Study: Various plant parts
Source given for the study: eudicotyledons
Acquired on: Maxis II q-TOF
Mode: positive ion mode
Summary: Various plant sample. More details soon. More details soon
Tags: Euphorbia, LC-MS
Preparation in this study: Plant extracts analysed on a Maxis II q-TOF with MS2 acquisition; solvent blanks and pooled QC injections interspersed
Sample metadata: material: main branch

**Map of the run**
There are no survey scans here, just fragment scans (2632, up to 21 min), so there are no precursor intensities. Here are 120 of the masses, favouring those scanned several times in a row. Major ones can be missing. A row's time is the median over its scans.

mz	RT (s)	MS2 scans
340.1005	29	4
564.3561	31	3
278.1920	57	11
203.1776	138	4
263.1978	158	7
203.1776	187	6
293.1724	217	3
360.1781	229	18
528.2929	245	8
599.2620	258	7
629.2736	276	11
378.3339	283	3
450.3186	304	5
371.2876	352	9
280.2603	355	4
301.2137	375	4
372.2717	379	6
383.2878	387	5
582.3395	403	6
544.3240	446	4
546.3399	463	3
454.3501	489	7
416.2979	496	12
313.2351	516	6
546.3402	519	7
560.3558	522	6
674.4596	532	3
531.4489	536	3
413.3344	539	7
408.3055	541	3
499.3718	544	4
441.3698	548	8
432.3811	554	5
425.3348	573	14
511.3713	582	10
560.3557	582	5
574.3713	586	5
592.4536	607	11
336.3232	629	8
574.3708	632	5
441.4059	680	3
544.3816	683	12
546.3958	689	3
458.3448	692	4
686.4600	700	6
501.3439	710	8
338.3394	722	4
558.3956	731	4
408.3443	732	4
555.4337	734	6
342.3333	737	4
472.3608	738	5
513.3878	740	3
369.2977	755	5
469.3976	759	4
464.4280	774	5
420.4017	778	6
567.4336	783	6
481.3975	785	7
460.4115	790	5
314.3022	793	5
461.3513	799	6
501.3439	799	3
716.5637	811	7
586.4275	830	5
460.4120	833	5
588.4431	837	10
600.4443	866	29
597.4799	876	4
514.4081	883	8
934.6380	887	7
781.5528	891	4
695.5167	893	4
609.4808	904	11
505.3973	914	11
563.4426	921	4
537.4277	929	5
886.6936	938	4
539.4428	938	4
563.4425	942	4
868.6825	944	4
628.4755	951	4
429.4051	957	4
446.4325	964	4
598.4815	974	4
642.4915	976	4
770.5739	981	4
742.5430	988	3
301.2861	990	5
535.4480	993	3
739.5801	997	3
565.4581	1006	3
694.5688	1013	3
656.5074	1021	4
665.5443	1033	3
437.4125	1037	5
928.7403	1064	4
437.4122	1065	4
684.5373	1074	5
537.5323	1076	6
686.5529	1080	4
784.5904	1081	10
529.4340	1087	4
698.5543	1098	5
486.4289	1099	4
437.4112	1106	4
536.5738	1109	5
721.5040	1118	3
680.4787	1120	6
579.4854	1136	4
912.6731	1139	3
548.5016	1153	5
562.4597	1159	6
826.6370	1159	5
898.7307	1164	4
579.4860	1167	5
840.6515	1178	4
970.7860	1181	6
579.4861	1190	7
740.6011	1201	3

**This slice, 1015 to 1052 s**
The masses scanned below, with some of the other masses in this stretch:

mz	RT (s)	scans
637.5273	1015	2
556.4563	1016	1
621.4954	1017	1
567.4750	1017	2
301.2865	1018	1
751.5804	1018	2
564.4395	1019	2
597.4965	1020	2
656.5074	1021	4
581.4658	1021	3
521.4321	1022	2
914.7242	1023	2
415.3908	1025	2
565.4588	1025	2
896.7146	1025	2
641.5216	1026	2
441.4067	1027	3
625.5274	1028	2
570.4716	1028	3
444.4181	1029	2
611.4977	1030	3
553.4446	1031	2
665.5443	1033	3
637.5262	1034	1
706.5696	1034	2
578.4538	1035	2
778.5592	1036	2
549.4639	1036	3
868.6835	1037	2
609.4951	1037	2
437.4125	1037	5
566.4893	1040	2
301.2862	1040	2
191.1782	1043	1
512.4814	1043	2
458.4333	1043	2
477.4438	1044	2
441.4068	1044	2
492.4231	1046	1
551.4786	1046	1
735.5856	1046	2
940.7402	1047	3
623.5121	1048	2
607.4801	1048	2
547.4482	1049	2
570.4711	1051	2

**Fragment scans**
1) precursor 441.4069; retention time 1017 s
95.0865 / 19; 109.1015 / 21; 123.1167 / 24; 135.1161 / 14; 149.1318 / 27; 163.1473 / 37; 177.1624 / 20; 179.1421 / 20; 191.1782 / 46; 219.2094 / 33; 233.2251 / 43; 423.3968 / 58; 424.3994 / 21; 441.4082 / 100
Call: Composition C31H53O+; not identified further. Confidence 1.00. Class: Prenol lipids.
Assigned peaks:
- 441.4082: precursor
- 423.3968: C31H51+
- 233.2251: C17H29+
- 219.2094: C16H27+
- 191.1782: C14H23+
- 179.1421: C12H19O+
- 177.1624: C13H21+
- 163.1473: C12H19+
- 149.1318: C11H17+
- 135.1161: C10H15+
- 123.1167: C9H15+
- 109.1015: C8H13+
- 95.0865: C7H11+

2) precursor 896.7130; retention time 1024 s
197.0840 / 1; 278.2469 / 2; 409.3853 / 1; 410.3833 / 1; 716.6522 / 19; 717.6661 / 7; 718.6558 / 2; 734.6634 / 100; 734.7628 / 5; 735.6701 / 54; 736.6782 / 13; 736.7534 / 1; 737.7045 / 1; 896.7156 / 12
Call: Losses from the precursor: C6H10O5 to 734.6634, C6H12O6 to 716.6522.

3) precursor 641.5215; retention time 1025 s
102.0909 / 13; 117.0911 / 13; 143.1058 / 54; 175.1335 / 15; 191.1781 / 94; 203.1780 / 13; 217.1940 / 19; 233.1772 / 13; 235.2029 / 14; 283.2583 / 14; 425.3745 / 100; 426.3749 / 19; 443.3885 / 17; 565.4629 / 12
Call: No annotation.

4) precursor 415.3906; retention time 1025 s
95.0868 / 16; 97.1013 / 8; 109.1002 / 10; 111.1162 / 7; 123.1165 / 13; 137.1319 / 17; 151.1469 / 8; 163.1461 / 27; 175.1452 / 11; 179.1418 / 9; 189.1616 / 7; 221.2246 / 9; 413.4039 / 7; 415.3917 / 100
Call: C29H51O+; most likely C29H50O as [M+H]+. No structure assigned. Confidence 0.88.
Assigned peaks:
- 415.3917: precursor
- 221.2246: C16H29+
- 189.1616: C14H21+
- 179.1418: C12H19O+
- 163.1461: C12H19+
- 151.1469: C11H19+
- 137.1319: C10H17+
- 123.1165: C9H15+
- 111.1162: C8H15+
- 109.1002: C8H13+
- 97.1013: C7H13+
- 95.0868: C7H11+

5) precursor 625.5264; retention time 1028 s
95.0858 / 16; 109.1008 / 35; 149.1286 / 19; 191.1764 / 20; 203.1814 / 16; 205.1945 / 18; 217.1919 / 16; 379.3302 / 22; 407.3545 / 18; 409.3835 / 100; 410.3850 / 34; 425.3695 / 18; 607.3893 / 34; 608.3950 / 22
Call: Best ion formula, uncertain: C37H70NO6+. The selected precursor is its M+1 isotope peak.

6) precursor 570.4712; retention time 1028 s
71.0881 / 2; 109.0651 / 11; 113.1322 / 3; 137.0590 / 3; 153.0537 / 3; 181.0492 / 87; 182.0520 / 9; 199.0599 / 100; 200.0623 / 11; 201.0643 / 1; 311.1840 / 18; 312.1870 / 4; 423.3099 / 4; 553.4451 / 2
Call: C33H64NO6+; most likely C33H60O6 as [M+NH4]+. No structure assigned. Confidence 0.83.
Assigned peaks:
- 311.1840: C17H27O5+
- 199.0599: C9H11O5+
- 181.0492: C9H9O4+
- 109.0651: C7H9O+
Ranked candidates for C33H60O6 [M+NH4]+:
- tris(2-ethylhexyl) cyclohexane-1,2,4-tricarboxylate, CCCCC(CC)COC(=O)C1CCC(C(=O)OCC(CC)CCCC)C(C(=O)OCC(CC)CCCC)C1 16%
- tris(2-ethylhexyl) cyclohexane-1,2,3-tricarboxylate, CCCCC(CC)COC(=O)C1CCCC(C(=O)OCC(CC)CCCC)C1C(=O)OCC(CC)CCCC 9%
- tris(2-ethylhexyl) cyclohexane-1,3,5-tricarboxylate, CCCCC(CC)COC(=O)C1CC(C(=O)OCC(CC)CCCC)CC(C(=O)OCC(CC)CCCC)C1 7%
- trioctyl cyclohexane-1,3,5-tricarboxylate, CCCCCCCCOC(=O)C1CC(C(=O)OCCCCCCCC)CC(C(=O)OCCCCCCCC)C1 6%
- tris(6-methylheptyl) cyclohexane-1,2,3-tricarboxylate, CC(C)CCCCCOC(=O)C1CCCC(C(=O)OCCCCCC(C)C)C1C(=O)OCCCCCC(C)C 5%
- not listed 57%

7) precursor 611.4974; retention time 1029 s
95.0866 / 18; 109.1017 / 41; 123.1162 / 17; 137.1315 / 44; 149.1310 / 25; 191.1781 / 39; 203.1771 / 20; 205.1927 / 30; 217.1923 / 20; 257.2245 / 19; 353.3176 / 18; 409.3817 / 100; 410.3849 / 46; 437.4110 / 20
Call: Best ion formula, uncertain: C35H67N2O6+. Another ion of the same compound would help confirm this. Confidence 0.80.
Assigned peaks:
- 409.3817: C25H49N2O2+
- 353.3176: C21H41N2O2+
- 191.1781: C14H23+
- 149.1310: C11H17+
- 137.1315: C10H17+
- 123.1162: C9H15+
- 109.1017: C8H13+
- 95.0866: C7H11+

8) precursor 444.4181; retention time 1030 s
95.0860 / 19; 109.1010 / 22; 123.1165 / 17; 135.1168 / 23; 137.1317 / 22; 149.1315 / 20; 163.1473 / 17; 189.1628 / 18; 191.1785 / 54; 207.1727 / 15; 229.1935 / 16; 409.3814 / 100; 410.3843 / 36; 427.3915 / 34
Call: C30H54NO+; most likely C30H50O as [M+NH4]+. No structure assigned. Confidence 0.88. Class: Prenol lipids.
Assigned peaks:
- 427.3915: C30H51O+
- 409.3814: C30H49+
- 229.1935: C17H25+
- 207.1727: C14H23O+
- 191.1785: C14H23+
- 189.1628: C14H21+
- 163.1473: C12H19+
- 149.1315: C11H17+
- 137.1317: C10H17+
- 135.1168: C10H15+
- 123.1165: C9H15+
- 109.1010: C8H13+
- 95.0860: C7H11+

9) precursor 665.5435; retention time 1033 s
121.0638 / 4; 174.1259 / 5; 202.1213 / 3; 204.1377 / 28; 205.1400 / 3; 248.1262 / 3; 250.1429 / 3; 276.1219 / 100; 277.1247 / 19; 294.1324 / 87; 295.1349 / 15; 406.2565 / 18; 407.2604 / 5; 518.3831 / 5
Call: Best ion formula, uncertain: C39H73N2O6+. Confidence 0.51.
Assigned peaks:
- 294.1324: C15H20NO5+
- 276.1219: C15H18NO4+
- 204.1377: C13H18NO+
- 174.1259: C12H16N+
- 121.0638: C8H9O+

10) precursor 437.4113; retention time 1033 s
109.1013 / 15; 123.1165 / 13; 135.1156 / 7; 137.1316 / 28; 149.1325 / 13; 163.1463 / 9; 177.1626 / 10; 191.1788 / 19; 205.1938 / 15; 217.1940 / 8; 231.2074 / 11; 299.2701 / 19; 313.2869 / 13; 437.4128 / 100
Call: Tentative formulas, best first: C27H53N2O2+, score 0.42; C32H53+, score 0.37.

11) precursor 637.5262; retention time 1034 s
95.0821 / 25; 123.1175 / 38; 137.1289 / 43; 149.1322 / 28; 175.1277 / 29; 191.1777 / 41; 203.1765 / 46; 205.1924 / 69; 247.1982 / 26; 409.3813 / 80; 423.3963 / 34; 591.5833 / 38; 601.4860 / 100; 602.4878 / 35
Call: Fragments with one fitting formula: 123.1175 C9H15+.

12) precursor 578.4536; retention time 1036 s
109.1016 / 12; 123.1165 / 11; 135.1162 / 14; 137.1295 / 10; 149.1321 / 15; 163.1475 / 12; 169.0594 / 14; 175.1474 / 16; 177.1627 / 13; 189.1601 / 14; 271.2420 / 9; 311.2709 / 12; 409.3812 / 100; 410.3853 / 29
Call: C38H60NO3+; most likely C38H56O3 as [M+NH4]+. No structure assigned. Confidence 0.76.
Assigned peaks:
- 409.3812: C30H49+
- 311.2709: C23H35+
- 271.2420: C20H31+
- 177.1627: C13H21+
- 175.1474: C13H19+
- 163.1475: C12H19+
- 149.1321: C11H17+
- 135.1162: C10H15+
- 123.1165: C9H15+
- 109.1016: C8H13+

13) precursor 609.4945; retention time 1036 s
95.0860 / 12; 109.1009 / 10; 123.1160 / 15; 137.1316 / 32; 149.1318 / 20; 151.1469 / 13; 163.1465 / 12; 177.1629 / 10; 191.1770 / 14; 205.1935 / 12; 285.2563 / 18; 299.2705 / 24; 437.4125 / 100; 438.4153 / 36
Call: Best ion formula, uncertain: C40H65O4+. A better scan would help confirm this. Confidence 0.56.
Assigned peaks:
- 437.4125: C32H53+
- 299.2705: C22H35+
- 285.2563: C21H33+
- 205.1935: C15H25+
- 191.1770: C14H23+
- 177.1629: C13H21+
- 163.1465: C12H19+
- 151.1469: C11H19+
- 149.1318: C11H17+
- 137.1316: C10H17+
- 123.1160: C9H15+
- 109.1009: C8H13+
- 95.0860: C7H11+

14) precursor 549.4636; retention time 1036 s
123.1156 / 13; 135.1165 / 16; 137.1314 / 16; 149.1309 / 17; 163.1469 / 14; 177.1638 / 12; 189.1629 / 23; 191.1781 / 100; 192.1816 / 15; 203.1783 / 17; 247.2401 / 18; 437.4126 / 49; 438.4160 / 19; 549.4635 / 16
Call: Tentative formulas, best first: C38H61O2+, score 0.57; C33H61N2O4+, score 0.23. Under C38H61O2+: fragments: 437.4126 C32H53+, 247.2401 C18H31+, 203.1783 C15H23+, 191.1781 C14H23+, 189.1629 C14H21+, 177.1638 C13H21+, 163.1469 C12H19+, 149.1309 C11H17+, 137.1314 C10H17+, 135.1165 C10H15+, 123.1156 C9H15+.

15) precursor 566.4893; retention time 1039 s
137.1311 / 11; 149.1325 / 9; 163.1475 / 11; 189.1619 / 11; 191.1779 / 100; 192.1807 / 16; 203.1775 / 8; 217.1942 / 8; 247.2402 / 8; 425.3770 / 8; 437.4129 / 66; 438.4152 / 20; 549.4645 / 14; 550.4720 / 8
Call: Losses from the precursor: NH3 to 549.4645. Tentative formulas, best first: C33H64N3O4+, score 0.62. Under C33H64N3O4+: fragments: 549.4645 C33H61N2O4+, 217.1942 C16H25+, 203.1775 C15H23+, 191.1779 C14H23+, 189.1619 C14H21+, 163.1475 C12H19+, 149.1325 C11H17+, 137.1311 C10H17+.

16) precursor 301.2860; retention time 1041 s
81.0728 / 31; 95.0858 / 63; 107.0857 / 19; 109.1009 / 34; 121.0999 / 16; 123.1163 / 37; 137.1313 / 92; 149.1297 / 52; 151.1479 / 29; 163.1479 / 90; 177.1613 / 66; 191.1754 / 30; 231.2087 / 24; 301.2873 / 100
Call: Best ion formula, uncertain: C22H37+. Confidence 0.79.
Assigned peaks:
- 301.2873: precursor
- 231.2087: C17H27+
- 177.1613: C13H21+
- 163.1479: C12H19+
- 151.1479: C11H19+
- 137.1313: C10H17+
- 123.1163: C9H15+
- 121.0999: C9H13+
- 109.1009: C8H13+
- 107.0857: C8H11+
- 95.0858: C7H11+

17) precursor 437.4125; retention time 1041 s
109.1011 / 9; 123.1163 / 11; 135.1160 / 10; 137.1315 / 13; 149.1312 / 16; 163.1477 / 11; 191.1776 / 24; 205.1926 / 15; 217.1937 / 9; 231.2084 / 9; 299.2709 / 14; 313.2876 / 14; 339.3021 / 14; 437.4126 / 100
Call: Tentative formulas, best first: C32H53+, score 0.56; C27H53N2O2+, score 0.23. Under C32H53+: assigned ions: 339.3021 C25H39+, 313.2876 C23H37+, 299.2709 C22H35+, 231.2084 C17H27+, 217.1937 C16H25+, 205.1926 C15H25+, 191.1776 C14H23+, 163.1477 C12H19+, 149.1312 C11H17+, 137.1315 C10H17+, 135.1160 C10H15+, 123.1163 C9H15+, 109.1011 C8H13+.

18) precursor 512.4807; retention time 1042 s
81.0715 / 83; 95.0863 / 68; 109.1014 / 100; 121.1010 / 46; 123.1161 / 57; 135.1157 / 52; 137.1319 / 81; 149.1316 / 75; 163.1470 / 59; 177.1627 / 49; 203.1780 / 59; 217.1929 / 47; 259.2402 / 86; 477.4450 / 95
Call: C35H62NO+; most likely C35H58O as [M+NH4]+. No structure assigned. Confidence 0.83.
Assigned peaks:
- 477.4450: C35H57+
- 259.2402: C19H31+
- 217.1929: C16H25+
- 203.1780: C15H23+
- 177.1627: C13H21+
- 163.1470: C12H19+
- 149.1316: C11H17+
- 137.1319: C10H17+
- 135.1157: C10H15+
- 123.1161: C9H15+
- 121.1010: C9H13+
- 109.1014: C8H13+
- 95.0863: C7H11+
- 81.0715: C6H9+

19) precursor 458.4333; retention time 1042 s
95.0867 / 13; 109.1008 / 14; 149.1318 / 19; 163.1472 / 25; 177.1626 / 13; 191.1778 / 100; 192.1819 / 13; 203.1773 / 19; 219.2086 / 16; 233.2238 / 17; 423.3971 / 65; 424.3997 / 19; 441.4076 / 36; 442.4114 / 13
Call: Composition C31H56NO+; not identified further. A better scan would help confirm this. Confidence 0.97.
Assigned peaks:
- 441.4076: C31H53O+
- 423.3971: C31H51+
- 233.2238: C17H29+
- 219.2086: C16H27+
- 203.1773: C15H23+
- 191.1778: C14H23+
- 177.1626: C13H21+
- 163.1472: C12H19+
- 149.1318: C11H17+
- 109.1008: C8H13+
- 95.0867: C7H11+

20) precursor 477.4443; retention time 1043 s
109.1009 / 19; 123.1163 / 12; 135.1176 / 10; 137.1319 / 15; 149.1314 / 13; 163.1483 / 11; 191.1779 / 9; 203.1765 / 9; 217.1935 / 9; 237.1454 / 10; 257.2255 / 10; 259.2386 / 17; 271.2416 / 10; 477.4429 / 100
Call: Comes out with scan 18, and together they fit one molecule, C35H58O, as [M+NH4]+ there and [M+H-H2O]+ here. Without that clue: Tentative formulas, best first: C35H57+, score 0.70; C30H57N2O2+, score 0.14. Under C35H57+: assigned ions: 271.2416 C20H31+, 259.2386 C19H31+, 257.2255 C19H29+, 217.1935 C16H25+, 191.1779 C14H23+, 163.1483 C12H19+, 149.1314 C11H17+, 137.1319 C10H17+, 135.1176 C10H15+, 123.1163 C9H15+, 109.1009 C8H13+.

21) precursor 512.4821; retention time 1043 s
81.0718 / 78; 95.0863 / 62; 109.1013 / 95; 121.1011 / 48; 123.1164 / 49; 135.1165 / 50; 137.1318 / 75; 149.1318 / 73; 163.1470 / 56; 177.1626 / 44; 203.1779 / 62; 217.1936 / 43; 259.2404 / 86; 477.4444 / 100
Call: C35H62NO+; most likely C35H58O as [M+NH4]+. No structure assigned. Confidence 0.83.
Assigned peaks:
- 477.4444: C35H57+
- 259.2404: C19H31+
- 217.1936: C16H25+
- 203.1779: C15H23+
- 177.1626: C13H21+
- 163.1470: C12H19+
- 149.1318: C11H17+
- 137.1318: C10H17+
- 135.1165: C10H15+
- 123.1164: C9H15+
- 121.1011: C9H13+
- 109.1013: C8H13+
- 95.0863: C7H11+

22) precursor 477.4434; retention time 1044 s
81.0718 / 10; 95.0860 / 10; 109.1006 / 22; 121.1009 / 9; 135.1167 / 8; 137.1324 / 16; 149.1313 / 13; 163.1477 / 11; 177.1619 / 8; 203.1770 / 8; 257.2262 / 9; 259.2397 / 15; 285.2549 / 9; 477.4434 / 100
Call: Elutes with scan 18, and together they fit one molecule, C35H58O, as [M+NH4]+ there and [M+H-H2O]+ here. Going by this scan only: Best ion formula, uncertain: C30H57N2O2+. Another ion of the same compound would help confirm this. Confidence 0.64.
Assigned peaks:
- 477.4434: precursor
- 285.2549: C16H33N2O2+
- 257.2262: C19H29+
- 177.1619: C13H21+
- 163.1477: C12H19+
- 149.1313: C11H17+
- 137.1324: C10H17+
- 135.1167: C10H15+
- 121.1009: C9H13+
- 109.1006: C8H13+
- 95.0860: C7H11+

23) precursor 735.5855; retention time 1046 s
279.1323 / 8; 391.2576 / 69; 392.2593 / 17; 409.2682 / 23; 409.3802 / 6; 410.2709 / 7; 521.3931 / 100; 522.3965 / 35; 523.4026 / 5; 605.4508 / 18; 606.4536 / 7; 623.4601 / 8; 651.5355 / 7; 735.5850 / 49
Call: Best ion formula, uncertain: C43H79N2O7+. Confidence 0.70.
Assigned peaks:
- 735.5850: precursor
- 623.4601: C35H63N2O7+
- 605.4508: C35H61N2O6+
- 521.3931: C30H53N2O5+
- 409.2682: C22H37N2O5+
- 391.2576: C22H35N2O4+
- 279.1323: C14H19N2O4+

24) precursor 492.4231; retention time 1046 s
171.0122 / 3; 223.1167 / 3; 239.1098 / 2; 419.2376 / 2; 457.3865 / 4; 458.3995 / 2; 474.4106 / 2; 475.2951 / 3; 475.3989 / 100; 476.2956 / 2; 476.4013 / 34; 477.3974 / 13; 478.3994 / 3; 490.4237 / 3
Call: Losses from the precursor: NH3 to 475.3989. Tentative formulas, best first: C27H58NO6+, score 0.79; C31H58NOS+, score 0.16.

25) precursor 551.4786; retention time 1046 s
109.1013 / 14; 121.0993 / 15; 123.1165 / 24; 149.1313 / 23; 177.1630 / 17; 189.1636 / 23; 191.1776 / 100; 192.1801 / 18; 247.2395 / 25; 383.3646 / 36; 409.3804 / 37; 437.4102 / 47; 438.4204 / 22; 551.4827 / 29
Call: Tentative formulas, best first: C38H63O2+, score 0.46.

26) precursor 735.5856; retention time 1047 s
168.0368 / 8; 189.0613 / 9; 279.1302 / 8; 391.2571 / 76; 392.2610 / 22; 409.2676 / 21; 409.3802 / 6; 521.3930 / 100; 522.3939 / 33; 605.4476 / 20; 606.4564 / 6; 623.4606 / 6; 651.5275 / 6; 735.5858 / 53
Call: Best ion formula, uncertain: C43H79N2O7+. Confidence 0.70.
Assigned peaks:
- 735.5858: precursor
- 623.4606: C35H63N2O7+
- 605.4476: C35H61N2O6+
- 521.3930: C30H53N2O5+
- 409.2676: C22H37N2O5+
- 391.2571: C22H35N2O4+

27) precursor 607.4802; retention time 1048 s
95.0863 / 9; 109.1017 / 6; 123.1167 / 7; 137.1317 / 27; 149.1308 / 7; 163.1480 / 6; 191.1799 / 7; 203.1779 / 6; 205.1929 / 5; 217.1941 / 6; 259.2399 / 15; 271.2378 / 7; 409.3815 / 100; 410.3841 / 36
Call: Fragments with one fitting formula: 109.1017 C8H13+, 95.0863 C7H11+. Tentative formulas, best first: C39H63N2O3+, score 0.08.

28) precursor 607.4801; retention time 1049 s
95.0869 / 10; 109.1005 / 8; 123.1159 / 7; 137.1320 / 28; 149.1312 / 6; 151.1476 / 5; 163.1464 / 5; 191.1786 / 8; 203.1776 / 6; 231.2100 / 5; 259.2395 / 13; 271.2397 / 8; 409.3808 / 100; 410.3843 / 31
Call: Fragments with one fitting formula: 95.0869 C7H11+. Tentative formulas, best first: C39H63N2O3+, score 0.08.

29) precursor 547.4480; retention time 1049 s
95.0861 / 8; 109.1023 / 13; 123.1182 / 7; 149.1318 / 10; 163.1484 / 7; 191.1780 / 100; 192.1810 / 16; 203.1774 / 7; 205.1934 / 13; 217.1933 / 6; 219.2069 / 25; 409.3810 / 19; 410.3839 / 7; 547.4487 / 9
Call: Fragments with one fitting formula: 163.1484 C12H19+, 123.1182 C9H15+, 109.1023 C8H13+, 95.0861 C7H11+.

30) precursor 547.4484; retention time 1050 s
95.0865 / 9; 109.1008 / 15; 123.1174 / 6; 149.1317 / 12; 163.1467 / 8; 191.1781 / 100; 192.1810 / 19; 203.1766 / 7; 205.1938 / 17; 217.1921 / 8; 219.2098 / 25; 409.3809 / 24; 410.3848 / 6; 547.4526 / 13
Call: Fragments with one fitting formula: 123.1174 C9H15+, 95.0865 C7H11+.

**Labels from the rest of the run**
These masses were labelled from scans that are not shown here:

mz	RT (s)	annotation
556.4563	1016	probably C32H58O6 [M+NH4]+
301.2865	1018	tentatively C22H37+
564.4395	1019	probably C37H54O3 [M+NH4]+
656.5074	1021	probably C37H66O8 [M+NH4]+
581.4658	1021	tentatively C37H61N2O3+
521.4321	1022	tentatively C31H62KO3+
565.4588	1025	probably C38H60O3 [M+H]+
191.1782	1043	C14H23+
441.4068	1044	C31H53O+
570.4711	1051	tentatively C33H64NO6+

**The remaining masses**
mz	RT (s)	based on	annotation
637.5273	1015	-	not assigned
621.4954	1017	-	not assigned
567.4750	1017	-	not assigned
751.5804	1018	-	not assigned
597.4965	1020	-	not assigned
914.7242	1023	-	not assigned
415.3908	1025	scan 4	probably C29H50O [M+H]+
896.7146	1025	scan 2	not assigned
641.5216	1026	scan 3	not assigned
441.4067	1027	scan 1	C31H53O+
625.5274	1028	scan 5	perhaps an isotope peak of C37H70NO6+
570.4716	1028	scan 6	probably C33H60O6 [M+NH4]+
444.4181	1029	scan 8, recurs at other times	probably C30H50O [M+NH4]+ (perhaps background, or a peak's tail)
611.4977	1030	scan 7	tentatively C35H67N2O6+
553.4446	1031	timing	probably [M+H]+ of the molecule that gives 570.4716 (C33H60O6)
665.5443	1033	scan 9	tentatively C39H73N2O6+
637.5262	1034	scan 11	not assigned
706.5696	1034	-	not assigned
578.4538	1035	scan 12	probably C38H56O3 [M+NH4]+
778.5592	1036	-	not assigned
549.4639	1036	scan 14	not assigned
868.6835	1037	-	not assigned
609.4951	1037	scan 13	tentatively C40H65O4+
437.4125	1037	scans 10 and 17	not assigned
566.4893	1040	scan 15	not assigned
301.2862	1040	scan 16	tentatively C22H37+
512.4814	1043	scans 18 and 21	probably C35H58O [M+NH4]+
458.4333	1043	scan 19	probably C31H56NO+
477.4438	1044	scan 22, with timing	tentatively C30H57N2O2+, though it may just be [M+H-H2O]+ of the molecule that gives 512.4814 (C35H58O)
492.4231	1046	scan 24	not assigned
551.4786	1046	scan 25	not assigned
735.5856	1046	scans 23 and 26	tentatively C43H79N2O7+
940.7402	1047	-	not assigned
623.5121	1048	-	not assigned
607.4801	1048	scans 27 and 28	not assigned
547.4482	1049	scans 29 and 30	not assigned

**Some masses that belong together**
- At 1028 s, 2 masses probably come from one molecule, C33H60O6: 570.4716 [M+NH4]+ and 553.4446 [M+H]+.